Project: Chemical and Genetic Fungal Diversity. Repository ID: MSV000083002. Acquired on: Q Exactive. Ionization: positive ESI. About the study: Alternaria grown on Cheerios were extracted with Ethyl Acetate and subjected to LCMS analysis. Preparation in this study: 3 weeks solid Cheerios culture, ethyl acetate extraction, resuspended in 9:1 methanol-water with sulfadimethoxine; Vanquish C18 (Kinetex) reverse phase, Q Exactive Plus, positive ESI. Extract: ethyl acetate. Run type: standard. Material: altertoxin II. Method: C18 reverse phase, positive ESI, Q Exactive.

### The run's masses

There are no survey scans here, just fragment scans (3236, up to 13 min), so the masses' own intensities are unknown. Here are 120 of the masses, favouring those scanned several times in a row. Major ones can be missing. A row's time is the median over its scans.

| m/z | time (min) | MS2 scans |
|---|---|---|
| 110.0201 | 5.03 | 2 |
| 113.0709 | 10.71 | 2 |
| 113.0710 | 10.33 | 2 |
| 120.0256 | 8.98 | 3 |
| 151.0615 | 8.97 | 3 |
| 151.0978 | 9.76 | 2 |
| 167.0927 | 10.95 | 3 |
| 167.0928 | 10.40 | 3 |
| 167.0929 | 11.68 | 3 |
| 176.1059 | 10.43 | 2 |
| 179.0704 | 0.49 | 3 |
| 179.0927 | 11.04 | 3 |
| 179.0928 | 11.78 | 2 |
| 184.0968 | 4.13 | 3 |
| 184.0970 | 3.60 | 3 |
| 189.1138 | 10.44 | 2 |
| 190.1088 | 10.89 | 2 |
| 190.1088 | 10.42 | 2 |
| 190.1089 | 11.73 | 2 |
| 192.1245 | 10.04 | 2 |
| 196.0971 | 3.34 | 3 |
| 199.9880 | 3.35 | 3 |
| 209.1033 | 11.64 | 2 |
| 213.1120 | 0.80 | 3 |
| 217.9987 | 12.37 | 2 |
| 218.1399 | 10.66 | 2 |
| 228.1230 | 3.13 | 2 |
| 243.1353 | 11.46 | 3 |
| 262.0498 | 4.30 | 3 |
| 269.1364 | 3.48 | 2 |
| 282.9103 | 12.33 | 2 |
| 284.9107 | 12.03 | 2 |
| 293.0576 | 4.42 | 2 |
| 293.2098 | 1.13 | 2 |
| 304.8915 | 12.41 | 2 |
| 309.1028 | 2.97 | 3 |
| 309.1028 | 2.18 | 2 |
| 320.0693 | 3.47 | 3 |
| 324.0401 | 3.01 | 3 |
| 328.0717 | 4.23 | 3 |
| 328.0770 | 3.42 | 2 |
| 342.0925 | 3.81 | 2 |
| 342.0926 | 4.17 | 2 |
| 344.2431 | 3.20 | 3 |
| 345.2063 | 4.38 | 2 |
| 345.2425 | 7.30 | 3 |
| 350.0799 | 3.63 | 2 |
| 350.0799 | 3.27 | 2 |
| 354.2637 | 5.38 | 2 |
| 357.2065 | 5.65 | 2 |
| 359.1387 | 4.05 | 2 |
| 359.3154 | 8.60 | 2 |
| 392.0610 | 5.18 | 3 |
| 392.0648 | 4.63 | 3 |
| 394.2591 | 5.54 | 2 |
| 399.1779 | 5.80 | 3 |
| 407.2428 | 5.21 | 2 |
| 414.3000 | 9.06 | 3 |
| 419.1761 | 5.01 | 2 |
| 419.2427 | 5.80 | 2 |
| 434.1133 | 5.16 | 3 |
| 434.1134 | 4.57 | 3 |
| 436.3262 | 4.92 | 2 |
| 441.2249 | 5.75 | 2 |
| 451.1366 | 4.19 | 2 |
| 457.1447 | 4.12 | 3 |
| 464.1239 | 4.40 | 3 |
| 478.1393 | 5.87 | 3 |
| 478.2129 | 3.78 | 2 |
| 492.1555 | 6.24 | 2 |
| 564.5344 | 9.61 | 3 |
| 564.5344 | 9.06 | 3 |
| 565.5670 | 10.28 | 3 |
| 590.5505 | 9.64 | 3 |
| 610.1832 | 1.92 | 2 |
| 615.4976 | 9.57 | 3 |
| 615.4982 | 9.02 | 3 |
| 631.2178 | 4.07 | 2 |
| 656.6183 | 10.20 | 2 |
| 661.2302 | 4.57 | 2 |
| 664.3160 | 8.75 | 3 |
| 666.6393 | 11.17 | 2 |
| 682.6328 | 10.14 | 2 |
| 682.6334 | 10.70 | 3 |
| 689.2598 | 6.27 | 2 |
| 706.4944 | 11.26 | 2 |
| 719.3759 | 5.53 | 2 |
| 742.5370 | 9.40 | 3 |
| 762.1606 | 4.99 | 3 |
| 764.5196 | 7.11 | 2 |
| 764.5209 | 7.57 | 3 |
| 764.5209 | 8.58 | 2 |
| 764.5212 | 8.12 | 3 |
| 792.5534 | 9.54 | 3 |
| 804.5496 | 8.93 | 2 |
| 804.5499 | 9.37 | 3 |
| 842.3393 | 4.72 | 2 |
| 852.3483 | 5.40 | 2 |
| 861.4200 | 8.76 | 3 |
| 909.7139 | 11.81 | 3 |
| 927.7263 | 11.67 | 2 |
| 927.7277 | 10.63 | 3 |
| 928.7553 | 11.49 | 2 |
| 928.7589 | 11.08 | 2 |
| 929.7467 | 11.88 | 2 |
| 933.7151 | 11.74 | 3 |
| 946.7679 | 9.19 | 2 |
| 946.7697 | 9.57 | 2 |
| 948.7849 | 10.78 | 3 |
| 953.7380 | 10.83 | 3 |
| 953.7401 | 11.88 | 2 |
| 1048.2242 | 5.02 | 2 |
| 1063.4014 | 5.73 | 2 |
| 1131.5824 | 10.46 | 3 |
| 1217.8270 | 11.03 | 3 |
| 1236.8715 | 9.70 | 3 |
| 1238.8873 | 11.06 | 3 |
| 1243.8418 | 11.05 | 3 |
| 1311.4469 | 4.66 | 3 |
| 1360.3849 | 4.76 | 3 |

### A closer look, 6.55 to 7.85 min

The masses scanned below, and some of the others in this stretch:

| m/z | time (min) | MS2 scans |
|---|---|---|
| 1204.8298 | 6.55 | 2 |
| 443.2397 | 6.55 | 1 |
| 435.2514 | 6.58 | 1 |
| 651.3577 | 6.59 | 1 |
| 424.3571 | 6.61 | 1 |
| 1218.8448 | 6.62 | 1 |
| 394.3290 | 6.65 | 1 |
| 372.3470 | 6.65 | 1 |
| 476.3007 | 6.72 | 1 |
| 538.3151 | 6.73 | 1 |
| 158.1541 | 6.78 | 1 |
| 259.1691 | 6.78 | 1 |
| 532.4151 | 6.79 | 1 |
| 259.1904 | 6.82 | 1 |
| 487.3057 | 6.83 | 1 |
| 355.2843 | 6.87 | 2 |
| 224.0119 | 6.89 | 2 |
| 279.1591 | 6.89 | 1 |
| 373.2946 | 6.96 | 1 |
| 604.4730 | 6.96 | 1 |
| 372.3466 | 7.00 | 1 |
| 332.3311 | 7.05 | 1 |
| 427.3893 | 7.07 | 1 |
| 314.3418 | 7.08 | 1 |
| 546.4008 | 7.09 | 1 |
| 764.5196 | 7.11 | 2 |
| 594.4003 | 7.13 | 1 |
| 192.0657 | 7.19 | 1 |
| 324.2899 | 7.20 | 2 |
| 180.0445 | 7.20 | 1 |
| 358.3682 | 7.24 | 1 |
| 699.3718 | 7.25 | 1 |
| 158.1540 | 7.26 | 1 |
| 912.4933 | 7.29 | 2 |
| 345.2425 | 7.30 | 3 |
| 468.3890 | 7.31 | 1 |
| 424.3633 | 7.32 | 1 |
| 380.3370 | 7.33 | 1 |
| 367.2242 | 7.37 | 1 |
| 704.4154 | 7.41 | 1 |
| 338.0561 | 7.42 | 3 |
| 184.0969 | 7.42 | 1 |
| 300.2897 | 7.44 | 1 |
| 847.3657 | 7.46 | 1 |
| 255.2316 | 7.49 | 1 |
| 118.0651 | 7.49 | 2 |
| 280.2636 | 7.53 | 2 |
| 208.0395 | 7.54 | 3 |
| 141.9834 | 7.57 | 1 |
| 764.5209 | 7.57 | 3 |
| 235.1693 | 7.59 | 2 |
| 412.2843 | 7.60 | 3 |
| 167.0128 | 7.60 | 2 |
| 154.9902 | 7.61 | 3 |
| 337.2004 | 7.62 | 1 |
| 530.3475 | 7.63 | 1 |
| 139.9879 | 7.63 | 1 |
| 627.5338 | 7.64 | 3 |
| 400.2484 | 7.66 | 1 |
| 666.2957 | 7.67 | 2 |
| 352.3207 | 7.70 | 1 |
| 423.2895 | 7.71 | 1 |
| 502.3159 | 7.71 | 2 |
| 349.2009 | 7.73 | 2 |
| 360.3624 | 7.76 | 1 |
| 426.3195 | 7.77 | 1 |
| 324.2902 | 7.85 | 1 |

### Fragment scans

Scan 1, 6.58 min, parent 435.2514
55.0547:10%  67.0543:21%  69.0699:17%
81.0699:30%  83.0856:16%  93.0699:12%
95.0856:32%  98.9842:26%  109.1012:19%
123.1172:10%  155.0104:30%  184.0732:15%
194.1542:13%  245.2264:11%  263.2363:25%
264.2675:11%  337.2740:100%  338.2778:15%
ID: C21H40O7P+; most likely C21H39O7P as [M+H]+. No structure assigned. Class: Glycerophospholipids.
Assigned peaks:
- 55.0547: C4H7+
- 67.0543: C5H7+
- 69.0699: C5H9+
- 81.0699: C6H9+
- 83.0856: C6H11+
- 93.0699: C7H9+
- 95.0856: C7H11+
- 98.9842: H4O4P+
- 109.1012: C8H13+
- 123.1172: C9H15+
- 155.0104: C3H8O5P+
- 245.2264: C18H29+
- 263.2363: C18H31O+
- 337.2740: C21H37O3+ (loss of H3PO4)

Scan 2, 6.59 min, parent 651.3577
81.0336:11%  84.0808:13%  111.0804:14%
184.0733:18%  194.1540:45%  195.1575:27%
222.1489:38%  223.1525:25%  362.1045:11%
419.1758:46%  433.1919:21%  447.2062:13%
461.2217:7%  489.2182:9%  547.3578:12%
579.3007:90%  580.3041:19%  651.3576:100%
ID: Low-mass fragments fit 111.0804 C7H11O+, 84.0808 C5H10N+, 81.0336 C5H5O+. Formula: undetermined. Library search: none.

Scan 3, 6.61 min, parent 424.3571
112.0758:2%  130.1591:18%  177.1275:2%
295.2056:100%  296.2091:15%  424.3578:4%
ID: Composition C29H46NO+; not identified further.
Possible structures for C29H45NO [M+H]+ (probability):
- 0.08 CC(C)(C)c1cc(C(c2ccccc2)N(C(C)(C)C)C(C)(C)C)c(O)c(C(C)(C)C)c1 (in silico)
- 0.06 2,6-ditert-butyl-4-[(dibutylamino)-phenylmethyl]phenol, CCCCN(CCCC)C(c1ccccc1)c1cc(C(C)(C)C)c(O)c(C(C)(C)C)c1
- 0.86 other
Assigned peaks:
- 130.1591: C8H20N+
- 295.2056: C21H27O+
- 424.3578: precursor

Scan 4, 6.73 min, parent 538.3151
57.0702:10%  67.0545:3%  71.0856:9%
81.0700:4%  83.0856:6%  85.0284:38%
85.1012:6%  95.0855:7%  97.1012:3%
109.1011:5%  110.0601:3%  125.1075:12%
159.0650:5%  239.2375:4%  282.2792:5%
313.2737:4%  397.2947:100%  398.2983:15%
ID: Composition C25H49NO9P+; not identified further. Class: Glycerophospholipids.
Assigned peaks:
- 57.0702: C4H9+
- 71.0856: C5H11+
- 83.0856: C6H11+
- 85.0284: C4H5O2+
- 85.1012: C6H13+
- 95.0855: C7H11+
- 109.1011: C8H13+
- 159.0650: C7H11O4+
- 239.2375: C16H31O+
- 282.2792: C18H36NO+
- 313.2737: C19H37O3+
- 397.2947: C23H41O5+

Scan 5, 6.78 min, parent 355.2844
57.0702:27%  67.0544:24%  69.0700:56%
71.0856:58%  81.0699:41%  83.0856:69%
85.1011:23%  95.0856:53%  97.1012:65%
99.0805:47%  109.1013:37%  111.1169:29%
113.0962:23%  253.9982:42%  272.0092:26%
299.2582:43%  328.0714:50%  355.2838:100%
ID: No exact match. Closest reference: MG 16:1 ([M+H-H2O]+ 311.2581), shifted by +44.0262 (+C2H4O). Ion formula C21H39O4+. The scaffold is a hypothesis.
Assigned peaks:
- 57.0702: C4H9+
- 67.0544: C5H7+
- 69.0700: C5H9+
- 71.0856: C5H11+
- 81.0699: C6H9+
- 83.0856: C6H11+
- 85.1011: C6H13+
- 95.0856: C7H11+
- 97.1012: C7H13+
- 99.0805: C6H11O+
- 109.1013: C8H13+
- 111.1169: C8H15+
- 113.0962: C7H13O+
- 355.2838: precursor

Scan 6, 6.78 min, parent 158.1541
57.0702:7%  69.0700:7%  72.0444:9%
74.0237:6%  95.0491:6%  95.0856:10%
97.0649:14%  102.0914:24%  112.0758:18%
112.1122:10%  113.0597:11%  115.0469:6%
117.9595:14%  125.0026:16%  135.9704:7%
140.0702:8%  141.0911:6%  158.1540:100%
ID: C9H20NO+; most likely C9H19NO as [M+H]+. No structure assigned.

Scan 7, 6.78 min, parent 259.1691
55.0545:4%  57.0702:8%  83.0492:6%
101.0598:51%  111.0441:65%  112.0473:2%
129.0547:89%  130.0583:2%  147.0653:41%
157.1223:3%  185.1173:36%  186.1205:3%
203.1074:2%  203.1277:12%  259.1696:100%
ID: Best ion formula, uncertain: C17H23O2+. Possibly formed in the source.

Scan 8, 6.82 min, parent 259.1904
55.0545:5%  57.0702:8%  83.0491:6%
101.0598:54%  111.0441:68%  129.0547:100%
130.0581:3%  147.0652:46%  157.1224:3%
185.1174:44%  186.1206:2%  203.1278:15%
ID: C14H26O4, seen as [M+H]+. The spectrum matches dibutyladipate, CCCCOC(=O)CCCCC(=O)OCCCC (MSI level 2). Class: Lipids and lipid-like molecules / Fatty Acyls.
Assigned peaks:
- 83.0491: C5H7O+
- 101.0598: C5H9O2+
- 111.0441: C6H7O2+
- 129.0547: C6H9O3+
- 147.0652: C6H11O4+
- 157.1224: C9H17O2+
- 185.1174: C10H17O3+ (loss of C4H10O)
- 203.1278: C10H19O4+ (loss of C4H8)

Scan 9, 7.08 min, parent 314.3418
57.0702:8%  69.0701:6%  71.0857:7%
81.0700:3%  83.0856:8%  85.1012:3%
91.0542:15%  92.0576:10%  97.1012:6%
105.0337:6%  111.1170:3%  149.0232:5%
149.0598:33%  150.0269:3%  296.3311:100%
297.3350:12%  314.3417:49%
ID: C20H44NO+; most likely C20H43NO as [M+H]+. No structure assigned.
Possible structures for C20H43NO [M+H]+ (probability):
- 0.16 Paecilaminol, CCC(C)CC(C)CCCCCCCCCCC(O)C(C)N
- 0.05 3-amino-2-methylnonadecan-4-ol, CCCCCCCCCCCCCCCC(O)C(N)C(C)C
- 0.79 other
Assigned peaks:
- 57.0702: C4H9+
- 69.0701: C5H9+
- 71.0857: C5H11+
- 83.0856: C6H11+
- 97.1012: C7H13+
- 296.3311: C20H42N+ (loss of H2O)
- 314.3417: precursor

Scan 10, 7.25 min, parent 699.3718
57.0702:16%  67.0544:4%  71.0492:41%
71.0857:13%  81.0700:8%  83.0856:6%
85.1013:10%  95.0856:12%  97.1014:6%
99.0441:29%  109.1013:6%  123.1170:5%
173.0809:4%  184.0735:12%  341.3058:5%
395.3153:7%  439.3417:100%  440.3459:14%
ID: Tentatively the lipid PI 23:1;O (C32H59O14P, [M+H]+).
Assigned peaks:
- 57.0702: C4H9+
- 67.0544: C5H7+
- 71.0492: C4H7O+
- 71.0857: C5H11+
- 81.0700: C6H9+
- 83.0856: C6H11+
- 85.1013: C6H13+
- 95.0856: C7H11+
- 97.1014: C7H13+
- 99.0441: C5H7O2+
- 109.1013: C8H13+
- 123.1170: C9H15+
- 173.0809: C8H13O4+
- 341.3058: C21H41O3+
- 395.3153: C24H43O4+
- 439.3417: C26H47O5+

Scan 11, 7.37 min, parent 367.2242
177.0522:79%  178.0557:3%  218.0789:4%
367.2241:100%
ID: Best ion formula, uncertain: C22H32NaO3+. Class: Prenol lipids.
Possible structures for C22H32O3 [M+Na]+ (probability):
- 0.19 Tricycloalternarene 4a, COC1CCC(=O)C2=C1OC1(C)CC=C(C(C)CCC=C(C)C)C1C2
- 0.16 Tricycloalternarene 4b, COC1CCC2=C(CC3C(C(C)CCC=C(C)C)=CCC3(C)O2)C1=O
- 0.65 other
Assigned peaks:
- 177.0522: C8H10NaO3+
- 367.2241: precursor

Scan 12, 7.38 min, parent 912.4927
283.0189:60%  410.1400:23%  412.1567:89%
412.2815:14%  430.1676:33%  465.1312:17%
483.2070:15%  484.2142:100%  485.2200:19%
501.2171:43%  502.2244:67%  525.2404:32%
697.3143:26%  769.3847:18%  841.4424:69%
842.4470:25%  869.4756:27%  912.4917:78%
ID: Formula: undetermined. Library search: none.

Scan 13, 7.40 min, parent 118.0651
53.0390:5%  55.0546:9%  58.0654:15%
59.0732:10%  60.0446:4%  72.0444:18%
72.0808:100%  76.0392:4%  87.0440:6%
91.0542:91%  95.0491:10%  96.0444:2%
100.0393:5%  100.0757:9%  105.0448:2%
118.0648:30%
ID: Best ion formula, uncertain: C8H8N+.

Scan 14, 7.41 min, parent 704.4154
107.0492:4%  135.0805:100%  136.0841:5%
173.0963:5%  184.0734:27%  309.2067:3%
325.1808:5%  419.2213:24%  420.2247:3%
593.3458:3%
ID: Likely CCCCOCCOCC(O)COc1ccc(C(C)(C)c2ccc(OCC(O)COc3ccc(C(C)(C)c4ccc(O)cc4)cc3)cc2)cc1 (C42H54O8, [M+NH4]+). Class: Benzene and substituted derivatives.
Possible structures for C42H54O8 [M+NH4]+ (probability):
- 0.74 CCCCOCCOCC(O)COc1ccc(C(C)(C)c2ccc(OCC(O)COc3ccc(C(C)(C)c4ccc(O)cc4)cc3)cc2)cc1
- 0.26 other
Assigned peaks:
- 135.0805: C9H11O+
- 173.0963: C12H13O+
- 325.1808: C21H25O3+
- 419.2213: C27H31O4+

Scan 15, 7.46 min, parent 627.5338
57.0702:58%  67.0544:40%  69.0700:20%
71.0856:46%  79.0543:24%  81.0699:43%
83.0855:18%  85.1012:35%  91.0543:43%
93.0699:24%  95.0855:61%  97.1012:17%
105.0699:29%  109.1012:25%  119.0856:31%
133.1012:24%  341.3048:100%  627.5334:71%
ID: Best ion formula, uncertain: C41H71O4+.
Assigned peaks:
- 57.0702: C4H9+
- 67.0544: C5H7+
- 69.0700: C5H9+
- 71.0856: C5H11+
- 79.0543: C6H7+
- 81.0699: C6H9+
- 83.0855: C6H11+
- 85.1012: C6H13+
- 91.0543: C7H7+
- 93.0699: C7H9+
- 95.0855: C7H11+
- 97.1012: C7H13+
- 105.0699: C8H9+
- 109.1012: C8H13+
- 119.0856: C9H11+
- 133.1012: C10H13+
- 341.3048: C21H41O3+
- 627.5334: precursor

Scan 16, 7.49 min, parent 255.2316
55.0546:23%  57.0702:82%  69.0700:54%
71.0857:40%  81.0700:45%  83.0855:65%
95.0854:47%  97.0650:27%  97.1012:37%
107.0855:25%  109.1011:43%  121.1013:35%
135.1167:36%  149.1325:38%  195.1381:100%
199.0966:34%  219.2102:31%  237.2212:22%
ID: Composition C16H31O2+; not identified further. Class: Fatty Acyls.
Assigned peaks:
- 55.0546: C4H7+
- 57.0702: C4H9+
- 69.0700: C5H9+
- 71.0857: C5H11+
- 81.0700: C6H9+
- 83.0855: C6H11+
- 95.0854: C7H11+
- 97.0650: C6H9O+
- 97.1012: C7H13+
- 107.0855: C8H11+
- 109.1011: C8H13+
- 121.1013: C9H13+
- 135.1167: C10H15+
- 219.2102: C16H27+ (loss of 2 H2O)
- 237.2212: C16H29O+ (loss of H2O)

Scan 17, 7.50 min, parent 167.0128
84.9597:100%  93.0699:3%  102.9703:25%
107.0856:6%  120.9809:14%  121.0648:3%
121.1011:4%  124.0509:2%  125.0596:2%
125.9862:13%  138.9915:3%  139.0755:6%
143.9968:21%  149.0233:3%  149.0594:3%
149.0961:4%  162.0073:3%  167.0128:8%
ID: Reads as inorganic or metal-containing ion.

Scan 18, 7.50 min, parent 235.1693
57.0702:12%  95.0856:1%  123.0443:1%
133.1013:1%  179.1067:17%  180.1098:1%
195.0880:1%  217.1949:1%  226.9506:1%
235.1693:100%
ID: Likely 3,5-Ditert-butyl-4-hydroxybenzaldehyde, CC(C)(C)c1cc(C=O)cc(C(C)(C)C)c1O (C15H22O2, [M+H]+).
Possible structures for C15H22O2 [M+H]+ (probability):
- 0.88 3,5-Ditert-butyl-4-hydroxybenzaldehyde, CC(C)(C)c1cc(C=O)cc(C(C)(C)C)c1O
- 0.06 3,5-Di-tert-butylsalicylaldehyde, CC(C)(C)c1cc(C=O)c(O)c(C(C)(C)C)c1
- 0.06 other
Assigned peaks:
- 57.0702: C4H9+
- 95.0856: C7H11+
- 123.0443: C7H7O2+
- 179.1067: C11H15O2+ (loss of C4H8)
- 235.1693: precursor

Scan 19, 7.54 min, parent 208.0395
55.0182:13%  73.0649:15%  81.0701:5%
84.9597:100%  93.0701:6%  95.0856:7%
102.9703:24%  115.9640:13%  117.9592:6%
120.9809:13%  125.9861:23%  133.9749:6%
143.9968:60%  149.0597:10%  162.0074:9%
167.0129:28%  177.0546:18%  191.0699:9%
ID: Likely calcium adduct ion: CaC7H10N3O2+.

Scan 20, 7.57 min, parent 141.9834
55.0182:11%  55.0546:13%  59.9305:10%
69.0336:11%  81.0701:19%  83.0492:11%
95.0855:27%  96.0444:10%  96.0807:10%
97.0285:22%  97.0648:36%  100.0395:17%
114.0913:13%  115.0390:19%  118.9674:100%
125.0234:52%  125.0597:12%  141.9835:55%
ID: Formula: undetermined. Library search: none.

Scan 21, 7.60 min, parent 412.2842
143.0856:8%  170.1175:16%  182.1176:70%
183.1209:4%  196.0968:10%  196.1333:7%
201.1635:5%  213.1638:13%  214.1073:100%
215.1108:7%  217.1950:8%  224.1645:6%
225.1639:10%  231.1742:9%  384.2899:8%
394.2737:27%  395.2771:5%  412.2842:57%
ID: Composition C26H38NO3+; not identified further. Class: Prenol lipids.
Assigned peaks:
- 143.0856: C11H11+
- 170.1175: C9H16NO2+
- 182.1176: C10H16NO2+
- 196.0968: C10H14NO3+
- 196.1333: C11H18NO2+
- 201.1635: C15H21+
- 213.1638: C16H21+
- 217.1950: C16H25+
- 224.1645: C13H22NO2+
- 225.1639: C17H21+
- 231.1742: C16H23O+
- 384.2899: C25H38NO2+ (loss of CO)
- 394.2737: C26H36NO2+ (loss of H2O)
- 412.2842: precursor

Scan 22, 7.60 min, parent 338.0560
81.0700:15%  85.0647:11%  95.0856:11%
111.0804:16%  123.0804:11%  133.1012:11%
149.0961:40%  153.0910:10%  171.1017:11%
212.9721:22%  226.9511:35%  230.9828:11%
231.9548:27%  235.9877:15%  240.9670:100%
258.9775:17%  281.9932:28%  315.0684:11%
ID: Reads as inorganic or metal-containing ion. This scan alone may not settle the call.

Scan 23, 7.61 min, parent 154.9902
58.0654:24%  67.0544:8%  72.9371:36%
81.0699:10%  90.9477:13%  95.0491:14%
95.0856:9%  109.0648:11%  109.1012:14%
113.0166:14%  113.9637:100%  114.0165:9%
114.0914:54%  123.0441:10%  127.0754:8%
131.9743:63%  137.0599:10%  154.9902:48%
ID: Likely iron adduct ion: FeC4H7N2O+.

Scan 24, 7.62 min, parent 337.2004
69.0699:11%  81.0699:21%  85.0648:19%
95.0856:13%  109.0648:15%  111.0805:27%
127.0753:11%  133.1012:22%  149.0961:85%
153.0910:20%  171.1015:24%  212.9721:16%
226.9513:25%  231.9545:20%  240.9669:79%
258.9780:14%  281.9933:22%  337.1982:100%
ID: Low-mass fragments fit 171.1015 C9H15O3+, 149.0961 C10H13O+, 133.1012 C10H13+, 127.0753 C7H11O2+, 111.0805 C7H11O+, 109.0648 C7H9O+, 95.0856 C7H11+, 85.0648 C5H9O+, 81.0699 C6H9+, 69.0699 C5H9+. Formula: undetermined. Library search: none.

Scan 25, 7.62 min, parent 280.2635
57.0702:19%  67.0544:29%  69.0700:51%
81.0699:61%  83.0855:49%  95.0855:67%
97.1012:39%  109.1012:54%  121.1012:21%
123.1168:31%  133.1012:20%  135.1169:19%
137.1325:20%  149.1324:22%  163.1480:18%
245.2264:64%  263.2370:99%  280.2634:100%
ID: Tentatively the lipid FA 18:2 amide (C18H33NO, [M+H]+).
Assigned peaks:
- 57.0702: C4H9+
- 67.0544: C5H7+
- 69.0700: C5H9+
- 81.0699: C6H9+
- 83.0855: C6H11+
- 95.0855: C7H11+
- 97.1012: C7H13+
- 109.1012: C8H13+
- 121.1012: C9H13+
- 123.1168: C9H15+
- 133.1012: C10H13+
- 135.1169: C10H15+
- 137.1325: C10H17+
- 149.1324: C11H17+
- 163.1480: C12H19+
- 245.2264: C18H29+ (loss of H2O + NH3)
- 263.2370: C18H31O+ (loss of NH3)
- 280.2634: precursor

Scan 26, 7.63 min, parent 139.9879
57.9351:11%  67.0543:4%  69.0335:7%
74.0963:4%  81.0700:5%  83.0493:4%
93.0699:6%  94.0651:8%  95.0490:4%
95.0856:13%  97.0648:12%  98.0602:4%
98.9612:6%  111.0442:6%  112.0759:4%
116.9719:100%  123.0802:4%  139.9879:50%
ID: Formula: undetermined. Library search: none.

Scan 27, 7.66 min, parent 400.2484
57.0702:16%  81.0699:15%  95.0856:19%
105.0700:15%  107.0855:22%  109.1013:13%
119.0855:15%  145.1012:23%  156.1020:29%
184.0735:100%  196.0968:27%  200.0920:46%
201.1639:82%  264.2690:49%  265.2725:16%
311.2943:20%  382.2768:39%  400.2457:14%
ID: Formula candidates: C24H34NO4+, score 0.77. Under C24H34NO4+: peaks explained: 201.1639 C15H21+, 200.0920 C9H14NO4+, 196.0968 C10H14NO3+, 156.1020 C8H14NO2+, 145.1012 C11H13+, 119.0855 C9H11+, 109.1013 C8H13+, 107.0855 C8H11+, 105.0700 C8H9+, 95.0856 C7H11+, 81.0699 C6H9+, 57.0702 C4H9+. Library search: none.

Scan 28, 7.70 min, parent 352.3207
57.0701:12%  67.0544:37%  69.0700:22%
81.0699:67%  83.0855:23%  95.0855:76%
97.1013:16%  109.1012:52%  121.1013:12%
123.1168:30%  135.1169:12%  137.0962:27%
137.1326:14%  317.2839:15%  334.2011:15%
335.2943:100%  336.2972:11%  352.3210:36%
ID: C22H42NO2+; most likely C22H38O2 as [M+NH4]+. No structure assigned. Class: Fatty Acyls.
Assigned peaks:
- 57.0701: C4H9+
- 67.0544: C5H7+
- 69.0700: C5H9+
- 81.0699: C6H9+
- 83.0855: C6H11+
- 95.0855: C7H11+
- 97.1013: C7H13+
- 109.1012: C8H13+
- 121.1013: C9H13+
- 123.1168: C9H15+
- 135.1169: C10H15+
- 137.0962: C9H13O+
- 137.1326: C10H17+
- 317.2839: C22H37O+ (loss of H2O + NH3)
- 335.2943: C22H39O2+ (loss of NH3)
- 352.3210: precursor

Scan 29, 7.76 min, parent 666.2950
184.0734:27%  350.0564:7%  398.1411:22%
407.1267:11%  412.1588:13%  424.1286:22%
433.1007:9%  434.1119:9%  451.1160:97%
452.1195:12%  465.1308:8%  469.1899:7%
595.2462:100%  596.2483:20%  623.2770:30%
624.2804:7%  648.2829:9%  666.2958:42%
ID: Formula: undetermined. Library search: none.

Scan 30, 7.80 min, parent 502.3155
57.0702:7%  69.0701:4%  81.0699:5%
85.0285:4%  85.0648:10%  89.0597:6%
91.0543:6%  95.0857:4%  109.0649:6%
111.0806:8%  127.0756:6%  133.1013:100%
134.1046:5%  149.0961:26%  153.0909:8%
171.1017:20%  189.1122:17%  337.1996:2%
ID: C29H40O6, [M+NH4]+: CCCc1ccc(C2OC(C(O)CO)C3OC(c4ccc(CCC)cc4)OC(CCC)C3O2)cc1 or an isomer (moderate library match). (Benzenoids / Benzene and substituted derivatives).
Assigned peaks:
- 85.0648: C5H9O+
- 91.0543: C7H7+
- 109.0649: C7H9O+
- 133.1013: C10H13+
- 149.0961: C10H13O+
- 153.0909: C9H13O2+
- 171.1017: C9H15O3+
- 189.1122: C9H17O4+

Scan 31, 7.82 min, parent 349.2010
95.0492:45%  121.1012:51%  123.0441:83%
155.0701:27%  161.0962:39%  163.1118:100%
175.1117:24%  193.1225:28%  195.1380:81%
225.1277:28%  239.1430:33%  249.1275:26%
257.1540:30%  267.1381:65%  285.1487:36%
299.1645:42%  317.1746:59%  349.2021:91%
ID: Composition C20H29O5+; not identified further.
Assigned peaks:
- 95.0492: C6H7O+
- 121.1012: C9H13+
- 123.0441: C7H7O2+
- 155.0701: C8H11O3+
- 161.0962: C11H13O+
- 163.1118: C11H15O+
- 175.1117: C12H15O+
- 193.1225: C12H17O2+
- 195.1380: C12H19O2+
- 239.1430: C17H19O+
- 249.1275: C18H17O+
- 257.1540: C17H21O2+ (loss of C3H8O3)
- 267.1381: C18H19O2+
- 285.1487: C18H21O3+
- 299.1645: C19H23O3+
- 317.1746: C19H25O4+ (loss of CH4O)
- 349.2021: precursor

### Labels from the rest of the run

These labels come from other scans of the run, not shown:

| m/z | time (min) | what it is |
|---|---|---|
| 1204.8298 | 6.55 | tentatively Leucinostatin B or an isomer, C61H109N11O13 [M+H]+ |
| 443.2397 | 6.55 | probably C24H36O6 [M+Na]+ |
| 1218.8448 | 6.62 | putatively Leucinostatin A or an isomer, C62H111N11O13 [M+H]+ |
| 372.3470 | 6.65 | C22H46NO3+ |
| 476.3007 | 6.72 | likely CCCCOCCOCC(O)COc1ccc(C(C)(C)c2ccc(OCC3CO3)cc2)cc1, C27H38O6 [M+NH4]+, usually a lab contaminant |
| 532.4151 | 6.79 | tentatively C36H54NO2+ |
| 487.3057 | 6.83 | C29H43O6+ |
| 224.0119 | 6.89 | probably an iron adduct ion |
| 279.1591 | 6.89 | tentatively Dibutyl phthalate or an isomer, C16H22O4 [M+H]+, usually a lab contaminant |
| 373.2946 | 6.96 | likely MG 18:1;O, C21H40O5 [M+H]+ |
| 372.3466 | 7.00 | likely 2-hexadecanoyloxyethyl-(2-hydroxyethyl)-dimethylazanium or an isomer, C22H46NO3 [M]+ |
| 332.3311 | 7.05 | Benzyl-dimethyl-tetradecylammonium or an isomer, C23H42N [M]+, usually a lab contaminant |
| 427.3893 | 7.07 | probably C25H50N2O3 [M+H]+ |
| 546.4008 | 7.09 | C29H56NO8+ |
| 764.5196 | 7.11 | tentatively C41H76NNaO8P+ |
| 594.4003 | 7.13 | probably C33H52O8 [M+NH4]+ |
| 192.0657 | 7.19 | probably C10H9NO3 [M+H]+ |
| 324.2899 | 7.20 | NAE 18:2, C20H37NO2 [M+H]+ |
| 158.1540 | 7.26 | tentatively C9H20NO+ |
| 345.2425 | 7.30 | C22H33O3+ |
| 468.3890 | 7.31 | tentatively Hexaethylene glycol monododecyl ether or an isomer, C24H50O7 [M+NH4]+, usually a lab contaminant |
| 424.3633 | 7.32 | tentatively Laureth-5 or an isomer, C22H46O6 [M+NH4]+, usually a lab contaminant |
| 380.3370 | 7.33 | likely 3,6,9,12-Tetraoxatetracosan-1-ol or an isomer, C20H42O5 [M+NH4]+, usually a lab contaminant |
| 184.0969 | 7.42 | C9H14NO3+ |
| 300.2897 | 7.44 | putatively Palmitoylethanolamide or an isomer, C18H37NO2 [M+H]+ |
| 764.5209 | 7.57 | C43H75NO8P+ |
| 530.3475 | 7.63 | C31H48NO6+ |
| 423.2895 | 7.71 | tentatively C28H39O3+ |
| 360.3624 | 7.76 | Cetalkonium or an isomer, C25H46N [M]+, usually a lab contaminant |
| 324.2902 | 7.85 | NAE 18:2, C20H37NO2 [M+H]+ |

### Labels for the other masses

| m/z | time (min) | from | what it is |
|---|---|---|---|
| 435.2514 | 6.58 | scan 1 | probably C21H39O7P [M+H]+ |
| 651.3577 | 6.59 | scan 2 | unlabelled |
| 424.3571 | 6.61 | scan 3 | C29H46NO+ |
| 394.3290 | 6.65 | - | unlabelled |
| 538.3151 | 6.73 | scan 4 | C25H49NO9P+ |
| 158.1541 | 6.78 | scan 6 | probably C9H19NO [M+H]+ |
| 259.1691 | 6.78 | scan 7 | tentatively C17H23O2+ |
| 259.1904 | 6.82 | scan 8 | putatively dibutyladipate, C14H26O4 [M+H]+, usually a lab contaminant |
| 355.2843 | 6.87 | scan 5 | C21H39O4+ |
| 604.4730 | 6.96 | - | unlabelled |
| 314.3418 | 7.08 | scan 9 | probably C20H43NO [M+H]+ |
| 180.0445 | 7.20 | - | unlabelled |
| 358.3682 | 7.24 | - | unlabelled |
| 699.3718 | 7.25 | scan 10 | tentatively PI 23:1;O, C32H59O14P [M+H]+ |
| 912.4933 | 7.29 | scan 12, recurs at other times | unlabelled (perhaps background, or a peak's tail) |
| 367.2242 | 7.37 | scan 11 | tentatively C22H32NaO3+ |
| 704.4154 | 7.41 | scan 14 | likely CCCCOCCOCC(O)COc1ccc(C(C)(C)c2ccc(OCC(O)COc3ccc(C(C)(C)c4ccc(O)cc4)cc3)cc2)cc1, C42H54O8 [M+NH4]+ |
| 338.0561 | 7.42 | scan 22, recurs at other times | probably an inorganic or metal-containing ion (perhaps background, or a peak's tail) |
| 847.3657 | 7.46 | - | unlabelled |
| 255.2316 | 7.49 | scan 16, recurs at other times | C16H31O2+ (perhaps background, or a peak's tail) |
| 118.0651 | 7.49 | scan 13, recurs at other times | tentatively C8H8N+ (perhaps background, or a peak's tail) |
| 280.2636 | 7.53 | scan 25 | tentatively FA 18:2 amide, C18H33NO [M+H]+ |
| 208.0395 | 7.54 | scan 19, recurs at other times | probably a calcium adduct ion (perhaps background, or a peak's tail) |
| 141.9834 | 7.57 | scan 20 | unlabelled |
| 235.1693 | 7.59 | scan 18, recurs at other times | likely 3,5-Ditert-butyl-4-hydroxybenzaldehyde, C15H22O2 [M+H]+, usually a lab contaminant (perhaps background, or a peak's tail) |
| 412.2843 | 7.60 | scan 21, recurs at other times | C26H38NO3+ (perhaps background, or a peak's tail) |
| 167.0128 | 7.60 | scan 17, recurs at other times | probably an inorganic or metal-containing ion (perhaps background, or a peak's tail) |
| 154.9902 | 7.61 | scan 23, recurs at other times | probably an iron adduct ion (perhaps background, or a peak's tail) |
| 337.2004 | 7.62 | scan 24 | unlabelled |
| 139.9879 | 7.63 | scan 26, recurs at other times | unlabelled (perhaps background, or a peak's tail) |
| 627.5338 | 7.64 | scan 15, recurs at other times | tentatively C41H71O4+ (perhaps background, or a peak's tail) |
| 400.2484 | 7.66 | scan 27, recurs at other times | unlabelled (perhaps background, or a peak's tail) |
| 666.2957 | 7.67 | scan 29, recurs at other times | unlabelled (perhaps background, or a peak's tail) |
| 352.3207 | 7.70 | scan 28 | probably C22H38O2 [M+NH4]+ |
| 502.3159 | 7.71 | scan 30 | tentatively CCCc1ccc(C2OC(C(O)CO)C3OC(c4ccc(CCC)cc4)OC(CCC)C3O2)cc1 or an isomer, C29H40O6 [M+NH4]+ |
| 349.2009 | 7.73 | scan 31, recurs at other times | C20H29O5+ (perhaps background, or a peak's tail) |
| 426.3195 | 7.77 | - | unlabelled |